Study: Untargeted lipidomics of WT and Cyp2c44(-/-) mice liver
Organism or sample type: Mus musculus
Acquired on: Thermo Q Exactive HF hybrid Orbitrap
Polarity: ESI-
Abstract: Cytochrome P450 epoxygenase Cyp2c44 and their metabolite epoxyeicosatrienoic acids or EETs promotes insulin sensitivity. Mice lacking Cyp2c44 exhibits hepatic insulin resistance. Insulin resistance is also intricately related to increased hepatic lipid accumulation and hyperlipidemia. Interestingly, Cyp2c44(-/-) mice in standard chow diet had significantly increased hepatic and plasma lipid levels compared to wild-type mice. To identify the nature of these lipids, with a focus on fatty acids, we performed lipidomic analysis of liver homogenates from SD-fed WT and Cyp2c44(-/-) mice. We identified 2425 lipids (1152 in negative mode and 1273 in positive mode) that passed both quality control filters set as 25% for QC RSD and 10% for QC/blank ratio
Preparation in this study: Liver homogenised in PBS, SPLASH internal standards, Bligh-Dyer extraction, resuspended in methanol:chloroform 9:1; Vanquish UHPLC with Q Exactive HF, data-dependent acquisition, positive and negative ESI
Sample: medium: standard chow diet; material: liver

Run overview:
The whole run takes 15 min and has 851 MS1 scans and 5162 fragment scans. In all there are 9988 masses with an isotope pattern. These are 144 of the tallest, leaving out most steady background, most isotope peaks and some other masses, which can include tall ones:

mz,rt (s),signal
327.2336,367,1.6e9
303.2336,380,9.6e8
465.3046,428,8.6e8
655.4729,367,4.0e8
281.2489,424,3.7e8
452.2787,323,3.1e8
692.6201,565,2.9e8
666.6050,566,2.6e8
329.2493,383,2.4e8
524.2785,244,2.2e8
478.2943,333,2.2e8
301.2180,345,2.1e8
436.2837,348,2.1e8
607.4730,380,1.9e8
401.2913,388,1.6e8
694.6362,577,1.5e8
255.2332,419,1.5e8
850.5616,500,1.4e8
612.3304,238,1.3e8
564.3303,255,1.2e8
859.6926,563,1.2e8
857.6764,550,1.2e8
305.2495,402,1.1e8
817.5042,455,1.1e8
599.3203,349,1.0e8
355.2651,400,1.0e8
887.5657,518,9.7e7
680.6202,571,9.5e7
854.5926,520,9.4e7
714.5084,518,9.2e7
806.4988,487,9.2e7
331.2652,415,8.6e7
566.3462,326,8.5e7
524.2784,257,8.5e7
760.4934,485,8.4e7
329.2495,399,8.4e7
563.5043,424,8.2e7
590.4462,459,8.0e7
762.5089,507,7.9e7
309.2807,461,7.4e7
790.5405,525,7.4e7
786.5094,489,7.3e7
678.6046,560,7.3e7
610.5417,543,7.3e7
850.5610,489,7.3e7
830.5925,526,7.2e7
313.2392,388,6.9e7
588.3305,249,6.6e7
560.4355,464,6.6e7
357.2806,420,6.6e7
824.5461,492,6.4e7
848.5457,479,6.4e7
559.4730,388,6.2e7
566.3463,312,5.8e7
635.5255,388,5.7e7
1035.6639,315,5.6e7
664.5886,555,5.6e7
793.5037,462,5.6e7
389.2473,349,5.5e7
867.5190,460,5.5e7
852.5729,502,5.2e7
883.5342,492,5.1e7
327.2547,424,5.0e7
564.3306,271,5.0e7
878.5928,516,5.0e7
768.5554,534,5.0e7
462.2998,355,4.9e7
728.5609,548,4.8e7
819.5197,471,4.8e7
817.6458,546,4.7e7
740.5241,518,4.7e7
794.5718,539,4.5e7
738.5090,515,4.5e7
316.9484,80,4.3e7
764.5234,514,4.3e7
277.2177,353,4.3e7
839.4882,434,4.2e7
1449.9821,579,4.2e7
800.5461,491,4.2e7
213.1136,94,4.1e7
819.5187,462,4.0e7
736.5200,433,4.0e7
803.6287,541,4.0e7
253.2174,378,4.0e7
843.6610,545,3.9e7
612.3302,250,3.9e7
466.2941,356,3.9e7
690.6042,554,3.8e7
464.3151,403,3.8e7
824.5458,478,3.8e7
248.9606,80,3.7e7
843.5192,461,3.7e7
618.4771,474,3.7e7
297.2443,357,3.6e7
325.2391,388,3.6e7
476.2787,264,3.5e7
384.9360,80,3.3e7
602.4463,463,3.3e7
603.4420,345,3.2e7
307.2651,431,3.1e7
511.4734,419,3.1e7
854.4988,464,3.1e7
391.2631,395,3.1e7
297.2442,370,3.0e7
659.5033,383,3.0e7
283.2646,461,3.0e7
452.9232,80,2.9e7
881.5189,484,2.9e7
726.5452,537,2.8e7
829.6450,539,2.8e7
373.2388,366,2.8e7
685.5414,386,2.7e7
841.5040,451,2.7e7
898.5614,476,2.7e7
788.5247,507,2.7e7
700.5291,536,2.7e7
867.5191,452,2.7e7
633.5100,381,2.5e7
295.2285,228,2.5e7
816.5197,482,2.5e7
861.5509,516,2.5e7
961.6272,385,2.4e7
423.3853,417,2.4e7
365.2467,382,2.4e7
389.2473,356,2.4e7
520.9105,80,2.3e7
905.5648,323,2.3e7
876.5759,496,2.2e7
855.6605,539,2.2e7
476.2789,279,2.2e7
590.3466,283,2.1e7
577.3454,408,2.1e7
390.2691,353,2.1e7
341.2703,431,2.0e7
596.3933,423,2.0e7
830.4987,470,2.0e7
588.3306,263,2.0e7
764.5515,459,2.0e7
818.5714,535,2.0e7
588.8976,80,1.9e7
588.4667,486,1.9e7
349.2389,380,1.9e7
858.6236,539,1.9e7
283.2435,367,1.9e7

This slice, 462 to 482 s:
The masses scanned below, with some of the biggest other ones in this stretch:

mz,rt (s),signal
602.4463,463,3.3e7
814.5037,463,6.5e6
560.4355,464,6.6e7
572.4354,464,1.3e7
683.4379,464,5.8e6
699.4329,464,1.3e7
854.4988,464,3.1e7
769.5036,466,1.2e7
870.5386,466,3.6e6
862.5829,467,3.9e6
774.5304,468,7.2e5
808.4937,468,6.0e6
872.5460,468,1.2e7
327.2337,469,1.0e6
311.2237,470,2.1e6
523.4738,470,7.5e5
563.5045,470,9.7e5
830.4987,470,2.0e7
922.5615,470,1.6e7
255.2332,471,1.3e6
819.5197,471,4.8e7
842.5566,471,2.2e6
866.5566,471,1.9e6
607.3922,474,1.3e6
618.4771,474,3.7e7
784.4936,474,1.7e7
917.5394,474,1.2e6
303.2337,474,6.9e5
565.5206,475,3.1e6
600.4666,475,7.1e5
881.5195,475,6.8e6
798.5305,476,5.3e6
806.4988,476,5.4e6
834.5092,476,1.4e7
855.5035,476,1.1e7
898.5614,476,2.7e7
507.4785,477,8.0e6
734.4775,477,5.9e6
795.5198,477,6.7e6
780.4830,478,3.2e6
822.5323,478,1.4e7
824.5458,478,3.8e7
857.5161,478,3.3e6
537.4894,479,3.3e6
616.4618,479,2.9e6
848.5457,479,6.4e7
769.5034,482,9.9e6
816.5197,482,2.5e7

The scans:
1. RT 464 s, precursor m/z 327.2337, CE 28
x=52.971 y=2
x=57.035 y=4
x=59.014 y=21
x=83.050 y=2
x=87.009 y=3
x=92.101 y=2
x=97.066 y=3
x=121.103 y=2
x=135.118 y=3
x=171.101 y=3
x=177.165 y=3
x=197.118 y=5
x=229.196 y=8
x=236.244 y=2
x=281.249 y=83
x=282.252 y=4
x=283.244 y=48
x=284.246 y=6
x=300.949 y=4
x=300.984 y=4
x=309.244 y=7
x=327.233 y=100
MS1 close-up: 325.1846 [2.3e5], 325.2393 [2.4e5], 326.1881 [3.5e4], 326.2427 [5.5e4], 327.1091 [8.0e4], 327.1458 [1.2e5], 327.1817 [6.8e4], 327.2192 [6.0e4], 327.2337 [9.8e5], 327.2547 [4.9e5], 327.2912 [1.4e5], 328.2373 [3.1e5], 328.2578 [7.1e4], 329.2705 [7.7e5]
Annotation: Fragment formulas: 283.244 C21H31-, 229.196 C17H25-, 59.014 C2H3O2-, 57.035 C3H5O-. Ion formula C22H31O2-; adduct and structure open. May be an in-source fragment.

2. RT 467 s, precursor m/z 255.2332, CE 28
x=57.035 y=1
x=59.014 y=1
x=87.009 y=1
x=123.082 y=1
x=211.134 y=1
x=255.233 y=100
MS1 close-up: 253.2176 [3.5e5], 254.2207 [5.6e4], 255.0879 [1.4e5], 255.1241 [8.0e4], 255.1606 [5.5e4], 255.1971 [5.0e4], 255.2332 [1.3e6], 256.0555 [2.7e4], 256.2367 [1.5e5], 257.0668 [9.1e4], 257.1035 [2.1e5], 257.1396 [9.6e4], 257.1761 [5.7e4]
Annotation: Ion formula C16H31O2-; adduct and structure open. Likely class: Fatty Acyls. May be an in-source fragment.

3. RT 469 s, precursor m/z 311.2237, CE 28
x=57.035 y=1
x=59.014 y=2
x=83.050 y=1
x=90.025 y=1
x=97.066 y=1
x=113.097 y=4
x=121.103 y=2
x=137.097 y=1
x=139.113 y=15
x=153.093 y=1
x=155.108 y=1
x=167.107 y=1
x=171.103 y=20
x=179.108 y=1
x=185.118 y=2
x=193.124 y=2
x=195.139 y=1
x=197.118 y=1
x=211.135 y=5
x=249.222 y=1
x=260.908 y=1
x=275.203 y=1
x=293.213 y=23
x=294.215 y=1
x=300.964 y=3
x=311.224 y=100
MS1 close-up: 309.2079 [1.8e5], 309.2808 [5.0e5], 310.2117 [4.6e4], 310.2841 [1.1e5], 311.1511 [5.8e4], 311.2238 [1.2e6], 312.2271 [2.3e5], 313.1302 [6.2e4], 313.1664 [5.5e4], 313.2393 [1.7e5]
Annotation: Ion formula C18H31O4-; adduct and structure open. Likely class: Fatty Acyls.

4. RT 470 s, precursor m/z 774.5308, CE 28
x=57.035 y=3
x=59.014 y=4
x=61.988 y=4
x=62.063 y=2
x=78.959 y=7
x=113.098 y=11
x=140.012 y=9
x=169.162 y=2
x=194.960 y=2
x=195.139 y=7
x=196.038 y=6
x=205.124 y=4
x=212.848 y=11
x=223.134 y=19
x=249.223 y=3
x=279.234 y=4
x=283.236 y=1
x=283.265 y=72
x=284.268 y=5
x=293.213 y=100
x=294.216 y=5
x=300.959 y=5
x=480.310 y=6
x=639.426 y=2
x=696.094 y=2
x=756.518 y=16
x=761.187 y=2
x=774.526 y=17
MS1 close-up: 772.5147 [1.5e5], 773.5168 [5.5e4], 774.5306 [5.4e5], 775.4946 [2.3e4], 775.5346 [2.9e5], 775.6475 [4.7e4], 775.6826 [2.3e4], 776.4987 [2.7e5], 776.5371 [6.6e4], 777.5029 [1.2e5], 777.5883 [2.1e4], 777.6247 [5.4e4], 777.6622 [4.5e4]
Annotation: Fragment formulas: 293.213 C18H29O3-, 283.265 C18H35O2-, 223.134 C13H19O3-. C41H77NO10P-; most likely C41H78NO10P as [M-H]-. No structure assigned. Likely class: Glycerophospholipids.

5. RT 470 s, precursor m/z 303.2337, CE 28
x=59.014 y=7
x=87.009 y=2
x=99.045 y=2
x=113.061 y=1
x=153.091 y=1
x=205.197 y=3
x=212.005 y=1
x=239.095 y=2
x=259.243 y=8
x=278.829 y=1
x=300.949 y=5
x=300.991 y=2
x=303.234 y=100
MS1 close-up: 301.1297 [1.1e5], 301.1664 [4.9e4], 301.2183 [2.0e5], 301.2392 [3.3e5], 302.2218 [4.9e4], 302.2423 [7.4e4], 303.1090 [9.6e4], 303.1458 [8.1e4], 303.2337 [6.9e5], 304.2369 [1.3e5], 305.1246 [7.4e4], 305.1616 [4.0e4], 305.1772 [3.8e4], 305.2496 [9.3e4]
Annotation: Ion formula C20H31O2-; adduct and structure open. May be an in-source fragment.

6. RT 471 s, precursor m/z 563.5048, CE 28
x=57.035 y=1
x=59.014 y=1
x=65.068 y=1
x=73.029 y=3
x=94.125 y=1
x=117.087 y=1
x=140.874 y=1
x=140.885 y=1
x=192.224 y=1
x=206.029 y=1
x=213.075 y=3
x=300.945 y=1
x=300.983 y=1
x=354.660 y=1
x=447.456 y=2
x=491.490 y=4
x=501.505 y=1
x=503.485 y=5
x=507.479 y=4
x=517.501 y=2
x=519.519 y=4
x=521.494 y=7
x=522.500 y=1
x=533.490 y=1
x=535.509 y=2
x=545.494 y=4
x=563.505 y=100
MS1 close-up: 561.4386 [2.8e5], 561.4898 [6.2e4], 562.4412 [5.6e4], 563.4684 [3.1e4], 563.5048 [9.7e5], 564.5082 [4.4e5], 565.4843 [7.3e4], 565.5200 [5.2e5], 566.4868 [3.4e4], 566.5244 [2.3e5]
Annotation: Ion formula C36H67O4-; adduct and structure open. A better scan would help confirm this.

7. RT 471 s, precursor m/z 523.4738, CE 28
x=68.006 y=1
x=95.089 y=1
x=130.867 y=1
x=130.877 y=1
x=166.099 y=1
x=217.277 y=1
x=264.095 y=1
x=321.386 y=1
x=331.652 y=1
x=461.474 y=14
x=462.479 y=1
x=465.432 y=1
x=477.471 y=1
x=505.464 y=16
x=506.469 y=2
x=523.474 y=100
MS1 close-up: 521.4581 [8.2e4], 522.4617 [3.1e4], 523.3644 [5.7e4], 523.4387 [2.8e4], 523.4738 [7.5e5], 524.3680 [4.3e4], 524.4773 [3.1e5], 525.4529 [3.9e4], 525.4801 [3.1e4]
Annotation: Ion formula C33H63O4-; adduct and structure open. Likely class: Fatty Acyls.

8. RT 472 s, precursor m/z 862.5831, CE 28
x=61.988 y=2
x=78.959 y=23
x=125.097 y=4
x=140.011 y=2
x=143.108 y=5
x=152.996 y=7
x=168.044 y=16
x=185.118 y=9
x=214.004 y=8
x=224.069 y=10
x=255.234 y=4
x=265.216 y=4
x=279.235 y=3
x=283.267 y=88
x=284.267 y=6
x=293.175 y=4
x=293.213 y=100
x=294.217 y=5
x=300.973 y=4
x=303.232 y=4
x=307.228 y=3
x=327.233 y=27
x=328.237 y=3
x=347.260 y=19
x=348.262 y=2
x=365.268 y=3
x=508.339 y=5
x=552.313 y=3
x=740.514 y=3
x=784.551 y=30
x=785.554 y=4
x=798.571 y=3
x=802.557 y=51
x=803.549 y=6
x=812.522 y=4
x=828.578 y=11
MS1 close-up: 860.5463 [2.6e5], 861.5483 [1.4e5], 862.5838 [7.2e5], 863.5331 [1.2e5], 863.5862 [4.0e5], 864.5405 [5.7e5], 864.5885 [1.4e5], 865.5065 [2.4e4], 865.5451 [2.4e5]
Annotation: C45H85NO12P-; most likely C44H84NO10P as [M+HCOO]-. No structure assigned. Likely class: Glycerophospholipids.

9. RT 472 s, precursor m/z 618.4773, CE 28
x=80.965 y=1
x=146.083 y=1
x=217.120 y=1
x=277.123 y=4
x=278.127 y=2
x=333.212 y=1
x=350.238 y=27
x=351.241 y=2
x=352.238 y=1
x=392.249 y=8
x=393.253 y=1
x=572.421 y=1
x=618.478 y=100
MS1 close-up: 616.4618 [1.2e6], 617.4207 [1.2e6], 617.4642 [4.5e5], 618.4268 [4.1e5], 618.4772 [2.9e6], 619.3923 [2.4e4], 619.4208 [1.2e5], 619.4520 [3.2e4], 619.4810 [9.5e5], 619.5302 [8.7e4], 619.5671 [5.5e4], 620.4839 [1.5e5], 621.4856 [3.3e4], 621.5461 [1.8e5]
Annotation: C34H68NO6S-; most likely C34H69NO6S as [M-H]-. No structure assigned. Likely class: Fatty Acyls.
Possible structures for C34H69NO6S [M-H]- (probability): Sulfobacin A, CC(C)CCCCCCCCCCCC(O)CC(=O)NC(CS(=O)(=O)O)C(O)CCCCCCCCCCCC(C)C: 0.49; other: 0.51

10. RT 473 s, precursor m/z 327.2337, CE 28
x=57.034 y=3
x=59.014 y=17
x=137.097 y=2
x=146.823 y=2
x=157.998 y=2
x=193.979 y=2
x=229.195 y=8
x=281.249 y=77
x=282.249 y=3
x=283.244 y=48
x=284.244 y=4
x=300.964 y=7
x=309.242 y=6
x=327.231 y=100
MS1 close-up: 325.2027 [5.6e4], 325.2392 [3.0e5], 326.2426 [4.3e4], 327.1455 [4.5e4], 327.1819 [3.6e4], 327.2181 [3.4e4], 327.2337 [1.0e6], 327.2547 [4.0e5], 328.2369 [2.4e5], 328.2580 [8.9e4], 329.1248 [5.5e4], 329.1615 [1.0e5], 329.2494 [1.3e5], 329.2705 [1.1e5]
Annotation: Neutral losses: CO2 to 283.244. By mass alone: 59.014 C2H3O2-.

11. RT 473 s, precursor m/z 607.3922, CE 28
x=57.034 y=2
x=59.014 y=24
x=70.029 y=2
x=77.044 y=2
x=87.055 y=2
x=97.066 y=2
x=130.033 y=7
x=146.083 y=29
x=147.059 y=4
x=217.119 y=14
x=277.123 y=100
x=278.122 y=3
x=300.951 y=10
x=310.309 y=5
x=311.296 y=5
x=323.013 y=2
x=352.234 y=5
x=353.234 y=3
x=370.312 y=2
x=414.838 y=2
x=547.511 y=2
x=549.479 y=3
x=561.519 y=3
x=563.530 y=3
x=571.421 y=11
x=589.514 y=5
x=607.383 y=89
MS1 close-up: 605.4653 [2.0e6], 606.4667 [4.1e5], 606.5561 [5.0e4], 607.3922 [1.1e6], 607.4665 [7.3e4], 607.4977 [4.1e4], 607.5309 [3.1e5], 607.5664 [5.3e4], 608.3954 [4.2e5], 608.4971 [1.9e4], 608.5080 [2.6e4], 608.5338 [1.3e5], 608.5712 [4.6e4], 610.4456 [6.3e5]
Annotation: By mass alone: 146.083 C6H12NO3-, 59.014 C2H3O2-.

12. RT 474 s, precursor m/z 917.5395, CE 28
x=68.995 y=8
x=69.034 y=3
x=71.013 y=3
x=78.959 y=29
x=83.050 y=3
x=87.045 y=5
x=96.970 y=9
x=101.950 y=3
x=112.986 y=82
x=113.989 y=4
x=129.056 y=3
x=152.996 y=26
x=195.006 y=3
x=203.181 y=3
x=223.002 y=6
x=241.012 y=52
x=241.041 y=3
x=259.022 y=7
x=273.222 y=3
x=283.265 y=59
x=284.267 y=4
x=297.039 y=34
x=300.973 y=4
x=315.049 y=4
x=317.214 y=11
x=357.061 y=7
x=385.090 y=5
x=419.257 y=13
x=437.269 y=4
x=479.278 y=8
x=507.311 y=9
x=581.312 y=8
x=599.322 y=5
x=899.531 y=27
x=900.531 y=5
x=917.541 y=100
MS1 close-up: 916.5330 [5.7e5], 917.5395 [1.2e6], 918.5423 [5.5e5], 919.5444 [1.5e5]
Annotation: Assigned ions: 283.265 C18H35O2-, 241.012 C6H10O8P-. Ion formula probably C47H82O15P-. Likely class: Glycerophospholipids.

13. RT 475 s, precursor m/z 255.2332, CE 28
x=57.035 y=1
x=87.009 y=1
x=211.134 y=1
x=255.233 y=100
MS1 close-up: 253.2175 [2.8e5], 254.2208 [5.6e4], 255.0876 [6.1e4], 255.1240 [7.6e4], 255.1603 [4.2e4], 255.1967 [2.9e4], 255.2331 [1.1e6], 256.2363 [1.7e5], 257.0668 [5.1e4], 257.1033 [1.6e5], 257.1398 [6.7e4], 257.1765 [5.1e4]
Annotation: Ion formula probably C16H31O2-.

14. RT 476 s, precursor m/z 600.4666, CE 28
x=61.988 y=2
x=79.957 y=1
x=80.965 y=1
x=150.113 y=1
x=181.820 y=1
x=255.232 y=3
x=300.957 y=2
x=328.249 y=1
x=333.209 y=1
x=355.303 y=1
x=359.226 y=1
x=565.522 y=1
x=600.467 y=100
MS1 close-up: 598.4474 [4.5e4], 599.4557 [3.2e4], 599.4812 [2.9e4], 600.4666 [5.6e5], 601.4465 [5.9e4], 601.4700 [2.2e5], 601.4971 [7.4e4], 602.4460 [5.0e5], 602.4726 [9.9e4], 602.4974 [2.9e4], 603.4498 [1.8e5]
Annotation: Ion formula probably C34H66NO5S-. This ion alone may not settle the call.

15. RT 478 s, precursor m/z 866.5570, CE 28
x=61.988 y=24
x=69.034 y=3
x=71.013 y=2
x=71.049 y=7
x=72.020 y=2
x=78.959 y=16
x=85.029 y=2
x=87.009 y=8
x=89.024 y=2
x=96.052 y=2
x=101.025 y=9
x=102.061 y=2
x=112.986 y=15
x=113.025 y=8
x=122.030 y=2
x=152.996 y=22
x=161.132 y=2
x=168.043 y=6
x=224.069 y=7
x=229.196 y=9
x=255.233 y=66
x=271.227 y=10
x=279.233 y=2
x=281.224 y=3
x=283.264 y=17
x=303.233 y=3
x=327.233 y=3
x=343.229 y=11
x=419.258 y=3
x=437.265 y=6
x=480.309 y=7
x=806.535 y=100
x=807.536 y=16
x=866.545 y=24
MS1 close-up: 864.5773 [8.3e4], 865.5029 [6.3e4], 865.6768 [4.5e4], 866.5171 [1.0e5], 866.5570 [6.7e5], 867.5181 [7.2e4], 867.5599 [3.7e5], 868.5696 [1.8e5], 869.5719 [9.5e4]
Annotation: Ion formula C47H81NO11P-; adduct and structure open. Likely class: Glycerophospholipids.

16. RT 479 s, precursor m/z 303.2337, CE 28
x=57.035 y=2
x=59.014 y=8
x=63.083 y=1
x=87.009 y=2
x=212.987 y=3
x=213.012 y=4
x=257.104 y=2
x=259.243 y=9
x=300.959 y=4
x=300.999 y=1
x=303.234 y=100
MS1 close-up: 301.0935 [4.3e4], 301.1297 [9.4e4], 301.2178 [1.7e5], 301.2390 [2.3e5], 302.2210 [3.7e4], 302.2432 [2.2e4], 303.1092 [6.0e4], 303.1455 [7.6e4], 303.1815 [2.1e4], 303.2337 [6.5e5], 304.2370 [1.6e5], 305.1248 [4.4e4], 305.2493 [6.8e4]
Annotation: Ion formula C20H31O2-; adduct and structure open. A better scan would help confirm this.

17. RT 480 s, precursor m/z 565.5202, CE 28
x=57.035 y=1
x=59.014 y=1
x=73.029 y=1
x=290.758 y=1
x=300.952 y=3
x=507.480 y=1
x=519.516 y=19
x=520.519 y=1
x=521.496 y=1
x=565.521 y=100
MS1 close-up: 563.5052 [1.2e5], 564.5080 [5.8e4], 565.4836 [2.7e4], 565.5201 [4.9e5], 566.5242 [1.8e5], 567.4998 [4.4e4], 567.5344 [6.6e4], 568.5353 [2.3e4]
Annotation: Assigned product ions: 519.516 C35H67O2-, 507.480 C33H63O3-. Ion formula C36H69O4-; adduct and structure open. Likely class: Fatty Acyls.

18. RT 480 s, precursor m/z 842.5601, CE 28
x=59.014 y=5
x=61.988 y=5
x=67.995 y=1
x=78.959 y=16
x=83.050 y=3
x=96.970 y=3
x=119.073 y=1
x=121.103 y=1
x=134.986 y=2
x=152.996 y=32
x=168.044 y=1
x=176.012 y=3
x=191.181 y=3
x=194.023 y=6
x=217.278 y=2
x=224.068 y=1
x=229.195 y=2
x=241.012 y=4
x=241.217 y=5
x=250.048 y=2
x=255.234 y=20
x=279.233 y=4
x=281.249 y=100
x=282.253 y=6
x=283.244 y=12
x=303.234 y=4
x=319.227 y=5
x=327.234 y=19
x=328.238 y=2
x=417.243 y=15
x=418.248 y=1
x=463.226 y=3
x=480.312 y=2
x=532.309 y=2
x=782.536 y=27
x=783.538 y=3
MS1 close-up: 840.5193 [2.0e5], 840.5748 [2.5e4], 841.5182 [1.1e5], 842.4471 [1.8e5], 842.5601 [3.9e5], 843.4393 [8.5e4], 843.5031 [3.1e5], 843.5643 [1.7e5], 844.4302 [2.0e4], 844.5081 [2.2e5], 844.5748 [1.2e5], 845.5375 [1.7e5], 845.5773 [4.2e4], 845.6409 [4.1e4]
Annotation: C45H81NO11P-; most likely C44H80NO9P as [M+HCOO]-. No structure assigned. Likely class: Glycerophospholipids. A better scan would help confirm this.

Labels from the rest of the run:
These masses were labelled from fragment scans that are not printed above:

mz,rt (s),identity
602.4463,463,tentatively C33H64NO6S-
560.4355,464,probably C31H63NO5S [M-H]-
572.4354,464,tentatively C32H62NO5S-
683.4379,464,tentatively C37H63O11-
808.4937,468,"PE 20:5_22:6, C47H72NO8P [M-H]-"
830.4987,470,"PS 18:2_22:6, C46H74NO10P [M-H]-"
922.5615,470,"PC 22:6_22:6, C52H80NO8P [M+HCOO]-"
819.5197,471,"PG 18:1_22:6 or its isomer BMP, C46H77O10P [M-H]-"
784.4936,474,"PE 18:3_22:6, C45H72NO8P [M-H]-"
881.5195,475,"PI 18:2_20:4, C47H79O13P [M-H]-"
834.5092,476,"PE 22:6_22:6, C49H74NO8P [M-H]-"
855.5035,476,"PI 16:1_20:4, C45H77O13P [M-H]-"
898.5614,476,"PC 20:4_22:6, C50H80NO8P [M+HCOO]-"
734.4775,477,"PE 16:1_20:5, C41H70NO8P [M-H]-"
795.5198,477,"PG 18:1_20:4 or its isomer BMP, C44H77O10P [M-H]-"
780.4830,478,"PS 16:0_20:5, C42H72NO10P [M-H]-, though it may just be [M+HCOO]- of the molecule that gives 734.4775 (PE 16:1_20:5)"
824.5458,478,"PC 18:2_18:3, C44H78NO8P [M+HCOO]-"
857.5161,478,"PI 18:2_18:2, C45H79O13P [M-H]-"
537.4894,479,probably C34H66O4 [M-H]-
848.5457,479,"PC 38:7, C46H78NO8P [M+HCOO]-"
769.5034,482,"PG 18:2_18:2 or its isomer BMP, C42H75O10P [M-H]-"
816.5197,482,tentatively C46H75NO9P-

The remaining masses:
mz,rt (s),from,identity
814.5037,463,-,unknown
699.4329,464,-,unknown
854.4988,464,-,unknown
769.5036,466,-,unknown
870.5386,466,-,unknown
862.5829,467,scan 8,probably C44H84NO10P [M+HCOO]-
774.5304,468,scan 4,probably C41H78NO10P [M-H]-
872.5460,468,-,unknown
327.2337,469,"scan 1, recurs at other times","probably C22H31O2- (perhaps background, or a peak's tail)"
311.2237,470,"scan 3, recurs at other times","C18H31O4- (perhaps background, or a peak's tail)"
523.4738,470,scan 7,C33H63O4-
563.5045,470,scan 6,probably C36H67O4-
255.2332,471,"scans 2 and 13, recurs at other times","C16H31O2- (perhaps background, or a peak's tail)"
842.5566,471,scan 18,probably C44H80NO9P [M+HCOO]-
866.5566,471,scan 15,C47H81NO11P-
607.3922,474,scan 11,unknown
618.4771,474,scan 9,probably C34H69NO6S [M-H]-
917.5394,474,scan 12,tentatively C47H82O15P-
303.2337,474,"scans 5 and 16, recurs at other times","C20H31O2- (perhaps background, or a peak's tail)"
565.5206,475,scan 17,C36H69O4-
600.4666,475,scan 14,tentatively C34H66NO5S-
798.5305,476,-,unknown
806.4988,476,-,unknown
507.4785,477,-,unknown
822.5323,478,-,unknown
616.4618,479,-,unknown